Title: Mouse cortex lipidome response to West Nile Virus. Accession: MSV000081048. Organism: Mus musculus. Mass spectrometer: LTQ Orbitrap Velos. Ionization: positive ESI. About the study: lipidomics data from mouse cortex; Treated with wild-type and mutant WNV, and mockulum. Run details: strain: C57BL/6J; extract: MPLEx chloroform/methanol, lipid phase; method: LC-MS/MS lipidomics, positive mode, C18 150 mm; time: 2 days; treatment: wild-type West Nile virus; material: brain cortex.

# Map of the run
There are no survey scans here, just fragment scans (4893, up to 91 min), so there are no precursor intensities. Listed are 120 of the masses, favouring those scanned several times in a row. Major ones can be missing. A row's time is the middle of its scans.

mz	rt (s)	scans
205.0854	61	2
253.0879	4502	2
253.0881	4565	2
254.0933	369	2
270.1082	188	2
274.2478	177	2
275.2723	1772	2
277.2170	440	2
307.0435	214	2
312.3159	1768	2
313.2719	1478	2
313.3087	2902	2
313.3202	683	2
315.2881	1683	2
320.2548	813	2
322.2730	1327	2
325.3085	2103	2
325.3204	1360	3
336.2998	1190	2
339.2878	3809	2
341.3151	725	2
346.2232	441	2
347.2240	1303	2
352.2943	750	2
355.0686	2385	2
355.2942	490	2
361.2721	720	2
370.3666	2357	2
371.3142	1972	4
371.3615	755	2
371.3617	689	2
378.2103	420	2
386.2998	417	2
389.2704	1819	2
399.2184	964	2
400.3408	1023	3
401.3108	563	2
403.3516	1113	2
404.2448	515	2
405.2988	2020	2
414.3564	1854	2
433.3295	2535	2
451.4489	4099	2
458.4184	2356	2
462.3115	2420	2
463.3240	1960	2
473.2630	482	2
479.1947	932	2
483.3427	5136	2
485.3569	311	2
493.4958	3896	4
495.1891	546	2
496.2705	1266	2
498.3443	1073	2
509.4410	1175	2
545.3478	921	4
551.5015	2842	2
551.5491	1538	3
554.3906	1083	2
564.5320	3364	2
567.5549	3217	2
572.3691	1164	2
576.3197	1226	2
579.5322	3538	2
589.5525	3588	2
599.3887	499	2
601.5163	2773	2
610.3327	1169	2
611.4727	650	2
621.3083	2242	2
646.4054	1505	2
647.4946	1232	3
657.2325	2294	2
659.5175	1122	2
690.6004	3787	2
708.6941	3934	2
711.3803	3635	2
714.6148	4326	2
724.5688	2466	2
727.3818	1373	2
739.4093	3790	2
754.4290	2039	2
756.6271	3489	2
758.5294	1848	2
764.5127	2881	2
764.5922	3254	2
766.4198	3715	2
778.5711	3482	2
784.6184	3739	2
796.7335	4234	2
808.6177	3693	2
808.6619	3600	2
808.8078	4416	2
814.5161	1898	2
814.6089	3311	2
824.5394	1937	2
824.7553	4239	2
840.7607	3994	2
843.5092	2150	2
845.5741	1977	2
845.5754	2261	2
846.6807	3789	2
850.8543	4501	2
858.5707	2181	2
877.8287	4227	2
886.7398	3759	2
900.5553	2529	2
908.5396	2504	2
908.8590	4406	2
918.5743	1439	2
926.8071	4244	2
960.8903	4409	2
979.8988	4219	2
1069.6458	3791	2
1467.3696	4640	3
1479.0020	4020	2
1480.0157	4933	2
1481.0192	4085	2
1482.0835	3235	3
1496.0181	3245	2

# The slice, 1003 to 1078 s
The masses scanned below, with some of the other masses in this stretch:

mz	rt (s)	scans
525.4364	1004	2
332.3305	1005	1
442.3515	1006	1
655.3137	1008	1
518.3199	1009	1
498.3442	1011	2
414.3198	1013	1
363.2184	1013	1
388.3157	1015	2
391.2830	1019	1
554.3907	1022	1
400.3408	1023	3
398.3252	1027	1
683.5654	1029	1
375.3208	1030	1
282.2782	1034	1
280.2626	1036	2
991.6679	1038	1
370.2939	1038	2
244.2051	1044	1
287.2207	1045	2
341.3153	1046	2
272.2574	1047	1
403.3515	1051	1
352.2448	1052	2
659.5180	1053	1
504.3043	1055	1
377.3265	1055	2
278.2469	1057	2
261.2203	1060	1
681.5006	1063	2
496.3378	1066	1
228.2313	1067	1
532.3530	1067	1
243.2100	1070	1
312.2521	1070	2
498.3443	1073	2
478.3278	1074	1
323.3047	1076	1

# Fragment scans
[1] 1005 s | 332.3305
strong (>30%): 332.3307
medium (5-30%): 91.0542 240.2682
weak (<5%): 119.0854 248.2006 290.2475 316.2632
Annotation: Peaks explained: 240.2682 C16H34N+, 119.0854 C9H11+, 91.0542 C7H7+. Benzyl-dimethyl-tetradecylammonium, CCCCCCCCCCCCCC[N+](C)(C)Cc1ccccc1 or a close isomer (C23H42N, [M]+). (p = 0.96).
Candidates for C23H42N [M]+, with the chance of each: Benzyl-dimethyl-tetradecylammonium, CCCCCCCCCCCCCC[N+](C)(C)Cc1ccccc1 0.48; not listed 0.52

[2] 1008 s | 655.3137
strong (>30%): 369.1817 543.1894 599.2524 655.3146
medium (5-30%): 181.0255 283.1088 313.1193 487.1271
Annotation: Mass differences fit C4H8 to 599.2524. Tentative formulas, best first: C40H44N2NaO5+, score 0.18.

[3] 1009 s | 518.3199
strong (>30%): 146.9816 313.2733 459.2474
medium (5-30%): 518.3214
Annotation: Mass differences fit C3H9N to 459.2474. Assigned ions: 459.2474 C21H41NaO7P+, 146.9816 C2H5NaO4P+. A weak lead: LPC 16:0, C24H50NO7P, [M+Na]+. (p = 0.64)

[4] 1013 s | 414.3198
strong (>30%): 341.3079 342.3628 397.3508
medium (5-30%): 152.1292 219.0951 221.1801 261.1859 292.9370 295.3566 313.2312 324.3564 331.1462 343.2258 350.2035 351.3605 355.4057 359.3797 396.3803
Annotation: Tentative composition C23H44NO5+. This scan alone may not settle the call.

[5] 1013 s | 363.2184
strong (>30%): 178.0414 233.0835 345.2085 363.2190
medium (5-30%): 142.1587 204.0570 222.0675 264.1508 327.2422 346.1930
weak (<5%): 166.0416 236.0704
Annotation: Mass differences fit NH3 to 346.1930, H2O to 345.2085. Fragment formulas: 346.1930 C21H29ClNO+, 345.2085 C21H30ClN2+, 264.1508 C16H23ClN+, 233.0835 C13H14ClN2+, 204.0570 C12H11ClN+, 178.0414 C10H9ClN+. C21H32ClN2O+; most likely C21H31ClN2O as [M+H]+. No structure assigned. (p = 0.85)

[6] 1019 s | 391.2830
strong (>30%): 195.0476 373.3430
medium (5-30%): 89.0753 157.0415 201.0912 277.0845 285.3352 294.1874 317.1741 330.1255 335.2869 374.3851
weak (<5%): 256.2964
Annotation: Tentative composition C24H39O4+. This scan alone may not settle the call. Some main peaks are unassigned, so the spectrum may be mixed.

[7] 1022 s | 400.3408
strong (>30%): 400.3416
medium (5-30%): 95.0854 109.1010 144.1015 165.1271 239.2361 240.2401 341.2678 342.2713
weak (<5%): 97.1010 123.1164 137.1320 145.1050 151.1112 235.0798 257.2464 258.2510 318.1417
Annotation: Mass differences fit C3H9N to 341.2678. Fragments: 341.2678 C20H37O4+, 144.1015 C7H14NO2+. Ion formula C23H46NO4+; adduct and structure open. (p = 1.00)

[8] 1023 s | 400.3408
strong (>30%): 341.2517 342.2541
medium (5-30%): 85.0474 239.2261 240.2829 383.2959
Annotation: Ion formula C23H46NO4+; adduct and structure open. This scan alone may not settle the call.

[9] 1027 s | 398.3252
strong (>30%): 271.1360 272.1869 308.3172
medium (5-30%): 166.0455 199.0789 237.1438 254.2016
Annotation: Tentative composition C23H44NO4+. This scan alone may not settle the call.

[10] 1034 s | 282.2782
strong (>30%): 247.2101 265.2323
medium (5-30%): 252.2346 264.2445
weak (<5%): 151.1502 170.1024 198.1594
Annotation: Tentative composition C18H36NO+. Some main peaks are unassigned, so the spectrum may be mixed.

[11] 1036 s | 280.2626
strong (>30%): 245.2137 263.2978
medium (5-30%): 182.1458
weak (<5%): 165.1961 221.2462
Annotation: Ion formula C18H34NO+; adduct and structure open. This scan alone may not settle the call. Some main peaks are unassigned, so the spectrum may be mixed.

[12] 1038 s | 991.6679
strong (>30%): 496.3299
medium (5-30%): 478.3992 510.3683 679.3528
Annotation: A weak lead: LPC 16:0, C24H50NO7P, [2M+H]+. Another ion of the same compound would help confirm this. (p = 0.58)

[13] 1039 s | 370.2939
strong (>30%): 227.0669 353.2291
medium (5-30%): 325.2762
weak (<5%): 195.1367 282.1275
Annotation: Ion formula C21H40NO4+; adduct and structure open. This scan alone may not settle the call. Some main peaks are unassigned, so the spectrum may be mixed.

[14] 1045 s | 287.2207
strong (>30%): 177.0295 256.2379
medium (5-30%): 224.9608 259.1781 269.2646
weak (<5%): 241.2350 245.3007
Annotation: Tentative composition C16H31O4+. Another ion of the same compound would help confirm this. Some main peaks are unassigned, so the spectrum may be mixed.

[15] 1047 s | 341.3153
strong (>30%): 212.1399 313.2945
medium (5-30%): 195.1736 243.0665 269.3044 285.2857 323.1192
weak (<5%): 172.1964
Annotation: Ion formula C20H41N2O2+; adduct and structure open. This scan alone may not settle the call.

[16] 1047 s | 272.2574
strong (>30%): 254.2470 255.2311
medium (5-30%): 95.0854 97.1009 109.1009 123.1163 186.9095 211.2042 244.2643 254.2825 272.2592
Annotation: Mass differences fit NH3 to 255.2311, H2O to 254.2470. Assigned product ions: 255.2311 C16H31O2+, 254.2470 C16H32NO+, 123.1163 C9H15+, 109.1009 C8H13+, 97.1009 C7H13+, 95.0854 C7H11+. Tentatively Myristoyl Ethanolamide, CCCCCCCCCCCCCC(=O)NCCO or a related isomer (C16H33NO2, [M+H]+). (p = 0.62)

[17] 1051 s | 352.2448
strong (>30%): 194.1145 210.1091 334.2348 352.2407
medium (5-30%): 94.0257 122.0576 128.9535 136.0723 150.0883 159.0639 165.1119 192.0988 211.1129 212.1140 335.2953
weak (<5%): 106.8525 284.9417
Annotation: Mass differences fit H2O to 334.2348. Tentative formulas, best first: C18H35NNaO4+, score 0.31.

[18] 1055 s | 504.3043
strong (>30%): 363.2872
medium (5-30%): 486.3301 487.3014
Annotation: Mass differences fit C2H8NO4P to 363.2872. Tentative composition C23H48NNaO7P+. This scan alone may not settle the call. (p = 0.74)

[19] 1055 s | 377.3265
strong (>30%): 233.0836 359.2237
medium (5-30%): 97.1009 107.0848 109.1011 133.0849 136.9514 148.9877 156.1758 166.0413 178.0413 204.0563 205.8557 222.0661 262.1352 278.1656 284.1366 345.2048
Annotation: By mass alone: 109.1011 C8H13+, 107.0848 C8H11+, 97.1009 C7H13+.

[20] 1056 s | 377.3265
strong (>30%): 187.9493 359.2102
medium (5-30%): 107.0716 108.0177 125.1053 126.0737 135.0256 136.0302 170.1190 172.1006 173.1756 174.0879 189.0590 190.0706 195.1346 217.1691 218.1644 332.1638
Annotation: By mass alone: 173.1756 C8H21N4+.

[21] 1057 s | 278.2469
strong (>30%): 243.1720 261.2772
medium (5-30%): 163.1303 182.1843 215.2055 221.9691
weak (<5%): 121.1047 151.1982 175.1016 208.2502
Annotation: Ion formula C18H32NO+; adduct and structure open. This scan alone may not settle the call. Some main peaks are unassigned, so the spectrum may be mixed.

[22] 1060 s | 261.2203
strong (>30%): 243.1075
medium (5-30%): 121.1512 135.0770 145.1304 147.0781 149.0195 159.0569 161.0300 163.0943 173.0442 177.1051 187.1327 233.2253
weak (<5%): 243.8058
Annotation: Ion formula C18H29O+; adduct and structure open. This scan alone may not settle the call. Some main peaks are unassigned, so the spectrum may be mixed.

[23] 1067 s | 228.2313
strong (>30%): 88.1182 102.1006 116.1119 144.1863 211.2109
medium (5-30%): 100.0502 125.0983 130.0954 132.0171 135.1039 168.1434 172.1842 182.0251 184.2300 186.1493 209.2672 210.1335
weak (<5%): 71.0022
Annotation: Tentative composition C14H30NO+. This scan alone may not settle the call.

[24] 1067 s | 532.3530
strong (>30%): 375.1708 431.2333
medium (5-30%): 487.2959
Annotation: Mass differences fit C2H7N to 487.2959. Tentative formulas, best first: C31H51NO4P+, score 0.42.

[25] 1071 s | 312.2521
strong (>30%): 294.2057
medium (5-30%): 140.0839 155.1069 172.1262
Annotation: Ion formula C18H34NO3+; adduct and structure open. This scan alone may not settle the call. Some main peaks are unassigned, so the spectrum may be mixed.

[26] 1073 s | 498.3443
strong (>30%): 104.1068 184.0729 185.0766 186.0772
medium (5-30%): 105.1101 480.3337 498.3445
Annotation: Mass differences fit H2O to 480.3337. Tentative composition C24H51NO7P+. The selected precursor is its M+2 isotope peak. (p = 0.86)

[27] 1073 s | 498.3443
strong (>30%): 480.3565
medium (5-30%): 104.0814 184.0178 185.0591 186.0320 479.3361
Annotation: Tentative composition C24H51NO7P+. The selected precursor is its M+2 isotope peak.

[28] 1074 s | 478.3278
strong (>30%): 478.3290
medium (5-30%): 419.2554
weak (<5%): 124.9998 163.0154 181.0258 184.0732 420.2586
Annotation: Ion formula C24H49NO6P+; adduct and structure open. (p = 0.99) Likely class: Glycerophospholipids.

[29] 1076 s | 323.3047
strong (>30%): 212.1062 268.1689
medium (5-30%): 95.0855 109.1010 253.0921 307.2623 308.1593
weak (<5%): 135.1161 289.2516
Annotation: By mass alone: 109.1010 C8H13+, 95.0855 C7H11+.

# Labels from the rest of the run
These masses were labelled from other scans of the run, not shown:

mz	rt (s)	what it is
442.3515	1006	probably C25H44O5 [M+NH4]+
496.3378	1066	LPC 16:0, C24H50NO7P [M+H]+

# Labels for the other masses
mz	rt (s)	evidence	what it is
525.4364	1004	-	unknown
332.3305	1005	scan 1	Benzyl-dimethyl-tetradecylammonium or an isomer, C23H42N [M]+, usually a lab contaminant
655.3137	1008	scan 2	unknown
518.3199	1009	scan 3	tentatively LPC 16:0, C24H50NO7P [M+Na]+
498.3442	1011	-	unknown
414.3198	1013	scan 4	tentatively C23H44NO5+
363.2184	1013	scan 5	probably C21H31ClN2O [M+H]+
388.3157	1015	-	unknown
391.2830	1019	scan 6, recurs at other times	tentatively C24H39O4+ (the spectrum may be mixed) (perhaps background, or a peak's tail)
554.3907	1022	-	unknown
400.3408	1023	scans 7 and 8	C23H46NO4+
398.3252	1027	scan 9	tentatively C23H44NO4+
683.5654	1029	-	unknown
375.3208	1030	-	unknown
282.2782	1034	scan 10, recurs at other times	tentatively C18H36NO+ (the spectrum may be mixed) (perhaps background, or a peak's tail)
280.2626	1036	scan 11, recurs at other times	probably C18H34NO+ (the spectrum may be mixed) (perhaps background, or a peak's tail)
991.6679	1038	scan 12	tentatively LPC 16:0, C24H50NO7P [2M+H]+
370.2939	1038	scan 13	probably C21H40NO4+ (the spectrum may be mixed)
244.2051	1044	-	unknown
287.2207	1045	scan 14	tentatively C16H31O4+ (the spectrum may be mixed)
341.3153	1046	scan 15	probably C20H41N2O2+
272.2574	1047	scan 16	tentatively Myristoyl Ethanolamide or an isomer, C16H33NO2 [M+H]+
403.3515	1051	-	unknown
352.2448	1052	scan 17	unknown
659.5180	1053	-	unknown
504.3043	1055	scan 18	tentatively C23H48NNaO7P+
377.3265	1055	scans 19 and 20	unknown
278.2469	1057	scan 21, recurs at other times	probably C18H32NO+ (the spectrum may be mixed) (perhaps background, or a peak's tail)
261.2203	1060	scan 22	probably C18H29O+ (the spectrum may be mixed)
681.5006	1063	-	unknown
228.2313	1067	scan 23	tentatively C14H30NO+
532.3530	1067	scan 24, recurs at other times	unknown (perhaps background, or a peak's tail)
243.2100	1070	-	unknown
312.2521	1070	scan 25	probably C18H34NO3+ (the spectrum may be mixed)
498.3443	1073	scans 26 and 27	perhaps an isotope peak of C24H51NO7P+
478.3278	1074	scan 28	C24H49NO6P+
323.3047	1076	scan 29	unknown